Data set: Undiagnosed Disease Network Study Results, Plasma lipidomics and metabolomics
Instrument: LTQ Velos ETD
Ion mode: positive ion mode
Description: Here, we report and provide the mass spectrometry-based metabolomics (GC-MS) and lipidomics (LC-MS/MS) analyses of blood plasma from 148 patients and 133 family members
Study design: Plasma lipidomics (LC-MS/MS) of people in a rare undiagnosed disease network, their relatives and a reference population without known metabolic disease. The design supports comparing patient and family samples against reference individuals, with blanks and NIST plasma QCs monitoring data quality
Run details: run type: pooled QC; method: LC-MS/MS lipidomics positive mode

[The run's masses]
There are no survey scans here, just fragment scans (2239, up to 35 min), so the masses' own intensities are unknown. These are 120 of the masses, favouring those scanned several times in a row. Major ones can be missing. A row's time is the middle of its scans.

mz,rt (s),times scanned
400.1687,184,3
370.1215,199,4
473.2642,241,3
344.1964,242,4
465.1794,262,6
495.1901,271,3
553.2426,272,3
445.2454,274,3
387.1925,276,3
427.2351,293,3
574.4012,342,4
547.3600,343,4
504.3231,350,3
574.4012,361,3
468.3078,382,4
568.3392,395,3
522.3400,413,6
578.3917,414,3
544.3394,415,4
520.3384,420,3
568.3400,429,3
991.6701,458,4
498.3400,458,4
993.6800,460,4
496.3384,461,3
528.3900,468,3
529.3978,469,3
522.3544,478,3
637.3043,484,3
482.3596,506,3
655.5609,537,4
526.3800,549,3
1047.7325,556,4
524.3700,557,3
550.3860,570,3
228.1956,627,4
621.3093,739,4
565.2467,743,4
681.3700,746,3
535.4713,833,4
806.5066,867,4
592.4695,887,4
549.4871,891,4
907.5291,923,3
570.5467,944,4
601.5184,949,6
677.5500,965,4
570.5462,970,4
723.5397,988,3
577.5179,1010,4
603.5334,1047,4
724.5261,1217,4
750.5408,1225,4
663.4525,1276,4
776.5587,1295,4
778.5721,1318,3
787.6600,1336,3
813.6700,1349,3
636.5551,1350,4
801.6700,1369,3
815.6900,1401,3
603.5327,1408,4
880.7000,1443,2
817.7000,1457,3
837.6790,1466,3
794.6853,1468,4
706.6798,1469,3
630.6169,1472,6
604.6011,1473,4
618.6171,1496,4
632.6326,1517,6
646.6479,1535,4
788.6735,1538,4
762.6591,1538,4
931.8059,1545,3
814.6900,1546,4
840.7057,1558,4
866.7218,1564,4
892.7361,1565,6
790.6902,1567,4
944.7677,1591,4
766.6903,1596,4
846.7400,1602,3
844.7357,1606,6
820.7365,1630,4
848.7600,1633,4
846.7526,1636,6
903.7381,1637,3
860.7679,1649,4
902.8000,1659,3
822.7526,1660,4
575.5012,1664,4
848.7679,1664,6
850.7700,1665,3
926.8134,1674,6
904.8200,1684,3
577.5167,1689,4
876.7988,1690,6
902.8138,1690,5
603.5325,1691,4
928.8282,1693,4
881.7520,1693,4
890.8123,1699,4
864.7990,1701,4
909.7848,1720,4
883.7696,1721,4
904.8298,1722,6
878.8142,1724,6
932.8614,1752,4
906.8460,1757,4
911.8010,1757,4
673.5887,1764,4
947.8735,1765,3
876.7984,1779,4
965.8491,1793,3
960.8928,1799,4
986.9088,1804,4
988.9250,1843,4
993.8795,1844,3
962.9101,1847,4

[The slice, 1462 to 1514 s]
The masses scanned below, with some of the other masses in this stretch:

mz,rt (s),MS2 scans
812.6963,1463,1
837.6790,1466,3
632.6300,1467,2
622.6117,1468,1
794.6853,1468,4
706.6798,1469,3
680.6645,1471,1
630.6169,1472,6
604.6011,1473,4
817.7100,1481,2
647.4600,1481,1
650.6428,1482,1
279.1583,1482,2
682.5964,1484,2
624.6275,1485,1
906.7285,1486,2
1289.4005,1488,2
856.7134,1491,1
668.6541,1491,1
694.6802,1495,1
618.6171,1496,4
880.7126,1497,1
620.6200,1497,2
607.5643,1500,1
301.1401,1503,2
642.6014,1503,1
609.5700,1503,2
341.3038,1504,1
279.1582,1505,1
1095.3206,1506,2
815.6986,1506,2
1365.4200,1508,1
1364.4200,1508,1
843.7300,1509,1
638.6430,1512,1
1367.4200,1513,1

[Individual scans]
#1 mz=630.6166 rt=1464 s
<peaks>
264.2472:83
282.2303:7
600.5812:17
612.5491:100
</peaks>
Tentative composition C42H80NO2+. This scan alone may not settle the call. Much of the strong signal is not assigned to this ion.

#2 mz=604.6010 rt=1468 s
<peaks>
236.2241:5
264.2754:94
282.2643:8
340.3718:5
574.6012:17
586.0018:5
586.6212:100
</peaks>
The ion is C40H78NO2+. This scan alone may not settle the call. Much of the strong signal is not assigned to this ion.

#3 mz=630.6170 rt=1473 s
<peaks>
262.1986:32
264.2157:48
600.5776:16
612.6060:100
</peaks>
Likely formula C42H81NO3 ([M+H-H2O]+, ion C42H80NO2+). This scan alone may not settle the call.
Fragment ions: 612.6060: C42H78NO+ (loss of H2O)

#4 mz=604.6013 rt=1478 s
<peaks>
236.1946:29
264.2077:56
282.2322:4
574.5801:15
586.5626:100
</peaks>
The ion is C40H78NO2+. This scan alone may not settle the call.

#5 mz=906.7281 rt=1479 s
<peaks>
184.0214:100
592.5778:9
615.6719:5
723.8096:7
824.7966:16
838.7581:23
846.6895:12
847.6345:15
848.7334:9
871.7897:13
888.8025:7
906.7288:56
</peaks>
Tentative composition C54H101NO7P+. This scan alone may not settle the call. Much of the strong signal is not assigned to this ion.

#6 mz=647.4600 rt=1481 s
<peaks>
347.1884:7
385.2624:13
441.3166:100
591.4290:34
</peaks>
Tentative composition C42H64O3P+. This scan alone may not settle the call.

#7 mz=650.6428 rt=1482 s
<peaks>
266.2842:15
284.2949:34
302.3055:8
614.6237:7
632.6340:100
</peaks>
Tentatively the lipid Cer 42:1;O2 (C42H83NO3, [M+H]+).
Fragment ions: 266.2842: C18H36N+; 284.2949: C18H38NO+; 302.3055: C18H40NO2+; 614.6237: C42H80NO+ (loss of 2 H2O); 632.6340: C42H82NO2+ (loss of H2O)

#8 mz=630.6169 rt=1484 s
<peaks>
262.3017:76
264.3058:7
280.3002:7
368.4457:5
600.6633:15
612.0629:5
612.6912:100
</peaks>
Tentative composition C42H80NO2+. This scan alone may not settle the call. Much of the strong signal is not assigned to this ion.

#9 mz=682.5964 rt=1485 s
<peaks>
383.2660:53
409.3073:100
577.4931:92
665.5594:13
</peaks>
Tentative composition C41H80NO6+. This scan alone may not settle the call. Much of the strong signal is not assigned to this ion.

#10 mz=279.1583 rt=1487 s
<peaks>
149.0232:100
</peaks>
Likely formula C16H22O4 ([M+H]+, ion C16H23O4+).
Fragment ions: 149.0232: C8H5O3+ (loss of C8H18O)

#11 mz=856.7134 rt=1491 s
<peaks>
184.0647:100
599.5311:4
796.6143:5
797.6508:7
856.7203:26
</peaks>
Tentative composition C50H99NO7P+. This scan alone may not settle the call.

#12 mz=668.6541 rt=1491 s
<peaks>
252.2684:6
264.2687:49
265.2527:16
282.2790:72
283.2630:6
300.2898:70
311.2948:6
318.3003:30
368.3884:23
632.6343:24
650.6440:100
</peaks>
Probably Cer 42:0;O3, C42H85NO4, as [M+H]+.
Fragment ions: 252.2684: C17H34N+; 264.2687: C18H34N+; 265.2527: C18H33O+; 282.2790: C18H36NO+; 283.2630: C18H35O2+; 300.2898: C18H38NO2+; 311.2948: C20H39O2+; 318.3003: C18H40NO3+; 368.3884: C24H50NO+; 632.6343: C42H82NO2+ (loss of 2 H2O); 650.6440: C42H84NO3+ (loss of H2O)

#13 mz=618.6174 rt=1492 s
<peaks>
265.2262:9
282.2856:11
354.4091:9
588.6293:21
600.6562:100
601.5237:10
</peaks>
Tentative composition C41H80NO2+. Much of the strong signal is not assigned to this ion.

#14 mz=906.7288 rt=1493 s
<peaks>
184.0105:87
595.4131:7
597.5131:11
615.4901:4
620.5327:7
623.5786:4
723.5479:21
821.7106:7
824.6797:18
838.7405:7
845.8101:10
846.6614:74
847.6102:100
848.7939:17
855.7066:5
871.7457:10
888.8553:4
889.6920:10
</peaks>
Tentative composition C54H101NO7P+. This scan alone may not settle the call. Much of the strong signal is not assigned to this ion.

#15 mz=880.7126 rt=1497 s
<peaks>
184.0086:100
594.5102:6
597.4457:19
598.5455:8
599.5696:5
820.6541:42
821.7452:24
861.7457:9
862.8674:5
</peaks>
Tentative composition C52H99NO7P+. This scan alone may not settle the call.

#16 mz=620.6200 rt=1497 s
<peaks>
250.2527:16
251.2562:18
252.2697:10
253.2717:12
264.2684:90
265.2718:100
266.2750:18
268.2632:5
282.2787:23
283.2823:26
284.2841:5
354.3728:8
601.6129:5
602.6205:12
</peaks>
Tentative composition C41H80NO2+. The selected precursor is its M+2 isotope peak.

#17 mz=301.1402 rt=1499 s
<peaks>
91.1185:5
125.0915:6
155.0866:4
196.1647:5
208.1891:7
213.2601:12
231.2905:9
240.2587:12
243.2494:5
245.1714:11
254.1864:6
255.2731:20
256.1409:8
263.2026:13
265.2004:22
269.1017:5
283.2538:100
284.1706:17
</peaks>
Tentative composition C16H22NaO4+. This scan alone may not settle the call. Much of the strong signal is not assigned to this ion.

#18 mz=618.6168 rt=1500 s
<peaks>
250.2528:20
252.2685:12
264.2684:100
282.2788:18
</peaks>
[M+H-H2O]+ of Cer 18:1;O2/23:0, C41H81NO3 (rule-based lipid annotation). Double-bond positions are not determined.
Fragment ions: 250.2528: C17H32N+; 252.2685: C17H34N+; 264.2684: C18H34N+; 282.2788: C18H36NO+

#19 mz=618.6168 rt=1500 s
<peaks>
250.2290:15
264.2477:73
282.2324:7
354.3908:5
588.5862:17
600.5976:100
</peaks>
Tentative composition C41H80NO2+. This scan alone may not settle the call.

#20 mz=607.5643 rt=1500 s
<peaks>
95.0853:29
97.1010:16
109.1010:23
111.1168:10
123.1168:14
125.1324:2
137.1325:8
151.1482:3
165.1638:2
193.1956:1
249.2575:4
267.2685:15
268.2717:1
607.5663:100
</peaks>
The ion is C39H75O4+. Likely class: Glycerolipids.
Fragment ions: 95.0853: C7H11+; 97.1010: C7H13+; 109.1010: C8H13+; 111.1168: C8H15+; 123.1168: C9H15+; 125.1324: C9H17+; 137.1325: C10H17+; 151.1482: C11H19+; 165.1638: C12H21+; 193.1956: C14H25+; 249.2575: C18H33+; 267.2685: C18H35O+; 607.5663: C39H75O4+ precursor

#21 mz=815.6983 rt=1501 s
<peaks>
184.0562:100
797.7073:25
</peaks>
Tentative composition C47H96N2O6P+. Much of the strong signal is not assigned to this ion.

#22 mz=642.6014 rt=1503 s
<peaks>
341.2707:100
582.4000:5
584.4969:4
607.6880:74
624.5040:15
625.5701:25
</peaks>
Tentative composition C39H80NO5+.

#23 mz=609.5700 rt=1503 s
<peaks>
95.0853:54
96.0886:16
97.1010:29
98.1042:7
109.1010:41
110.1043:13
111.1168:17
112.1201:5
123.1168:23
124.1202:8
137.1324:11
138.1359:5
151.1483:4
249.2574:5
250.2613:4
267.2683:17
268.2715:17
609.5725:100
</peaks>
Tentative composition C39H75O4+. The selected precursor is its M+2 isotope peak.

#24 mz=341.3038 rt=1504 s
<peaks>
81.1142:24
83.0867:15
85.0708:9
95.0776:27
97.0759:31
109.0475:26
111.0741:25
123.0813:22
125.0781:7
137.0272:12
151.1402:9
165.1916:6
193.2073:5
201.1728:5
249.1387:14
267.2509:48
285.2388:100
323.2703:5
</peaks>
Tentative composition C21H41O3+. This scan alone may not settle the call. Much of the strong signal is not assigned to this ion.

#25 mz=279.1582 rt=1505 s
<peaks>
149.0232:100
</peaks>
Likely formula C16H22O4 ([M+H]+, ion C16H23O4+).
Fragment ions: 149.0232: C8H5O3+ (loss of C8H18O)
Ranked candidates for C16H22O4 [M+H]+: Diisobutyl phthalate, CC(C)COC(=O)c1ccccc1C(=O)OCC(C)C (25%); Dibutyl phthalate, CCCCOC(=O)c1ccccc1C(=O)OCCCC (6%); Octyl hydrogen phthalate, CCCCCCCCOC(=O)c1ccccc1C(=O)O (5%); not listed (64%)

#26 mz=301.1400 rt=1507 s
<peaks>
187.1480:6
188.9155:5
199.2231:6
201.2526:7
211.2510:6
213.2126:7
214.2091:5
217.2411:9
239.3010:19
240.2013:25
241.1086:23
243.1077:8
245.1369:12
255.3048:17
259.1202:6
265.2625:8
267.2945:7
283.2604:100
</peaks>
Tentative composition C16H22NaO4+. This scan alone may not settle the call. Much of the strong signal is not assigned to this ion.

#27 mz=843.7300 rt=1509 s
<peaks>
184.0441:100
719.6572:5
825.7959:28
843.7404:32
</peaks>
Tentatively the lipid SM 44:1;O2 (C49H100N2O6P, [M]+).

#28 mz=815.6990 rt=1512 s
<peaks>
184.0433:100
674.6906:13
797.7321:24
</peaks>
Probably PE-Cer 45:1;O2, C47H95N2O6P, as [M+H]+.

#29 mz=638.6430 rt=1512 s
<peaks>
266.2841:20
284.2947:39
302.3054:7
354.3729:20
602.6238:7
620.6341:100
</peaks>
Probably Cer 41:0;O2, C41H83NO3, as [M+H]+.
Fragment ions: 266.2841: C18H36N+; 284.2947: C18H38NO+; 302.3054: C18H40NO2+; 354.3729: C23H48NO+; 602.6238: C41H80NO+ (loss of 2 H2O); 620.6341: C41H82NO2+ (loss of H2O)

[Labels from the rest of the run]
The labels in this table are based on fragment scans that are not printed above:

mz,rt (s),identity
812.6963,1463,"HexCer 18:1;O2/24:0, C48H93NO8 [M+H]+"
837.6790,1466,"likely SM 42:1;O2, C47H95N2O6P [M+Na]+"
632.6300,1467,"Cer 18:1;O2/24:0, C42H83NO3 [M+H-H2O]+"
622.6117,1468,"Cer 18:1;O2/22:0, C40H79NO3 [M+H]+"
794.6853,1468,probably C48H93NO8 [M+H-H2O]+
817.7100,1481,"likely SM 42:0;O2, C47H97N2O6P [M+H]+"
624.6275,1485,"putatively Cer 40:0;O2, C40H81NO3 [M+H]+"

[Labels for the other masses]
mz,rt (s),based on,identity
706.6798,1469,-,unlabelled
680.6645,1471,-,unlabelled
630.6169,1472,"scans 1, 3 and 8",probably C42H81NO3 [M+H-H2O]+
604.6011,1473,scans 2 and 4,probably C40H78NO2+ (the spectrum may be mixed)
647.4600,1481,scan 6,tentatively C42H64O3P+
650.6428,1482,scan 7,"tentatively Cer 42:1;O2, C42H83NO3 [M+H]+"
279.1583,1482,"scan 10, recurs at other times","probably C16H22O4 [M+H]+ (perhaps background, or a peak's tail)"
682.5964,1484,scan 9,tentatively C41H80NO6+ (the spectrum may be mixed)
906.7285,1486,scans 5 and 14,tentatively C54H101NO7P+ (the spectrum may be mixed)
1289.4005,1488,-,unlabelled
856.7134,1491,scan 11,tentatively C50H99NO7P+
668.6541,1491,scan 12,"likely Cer 42:0;O3, C42H85NO4 [M+H]+"
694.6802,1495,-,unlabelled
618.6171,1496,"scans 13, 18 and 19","Cer 18:1;O2/23:0, C41H81NO3 [M+H-H2O]+"
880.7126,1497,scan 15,tentatively C52H99NO7P+
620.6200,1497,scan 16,perhaps an isotope peak of C41H80NO2+
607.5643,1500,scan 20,C39H75O4+
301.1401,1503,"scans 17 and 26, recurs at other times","tentatively C16H22NaO4+ (the spectrum may be mixed) (perhaps background, or a peak's tail)"
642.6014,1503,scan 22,tentatively C39H80NO5+
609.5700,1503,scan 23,perhaps an isotope peak of C39H75O4+
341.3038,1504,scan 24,tentatively C21H41O3+ (the spectrum may be mixed)
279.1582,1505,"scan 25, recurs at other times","probably C16H22O4 [M+H]+ (perhaps background, or a peak's tail)"
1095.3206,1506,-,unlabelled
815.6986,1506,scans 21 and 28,"likely PE-Cer 45:1;O2, C47H95N2O6P [M+H]+"
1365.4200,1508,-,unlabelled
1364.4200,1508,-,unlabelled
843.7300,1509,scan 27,"tentatively SM 44:1;O2, C49H100N2O6P [M]+"
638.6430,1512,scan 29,"likely Cer 41:0;O2, C41H83NO3 [M+H]+"
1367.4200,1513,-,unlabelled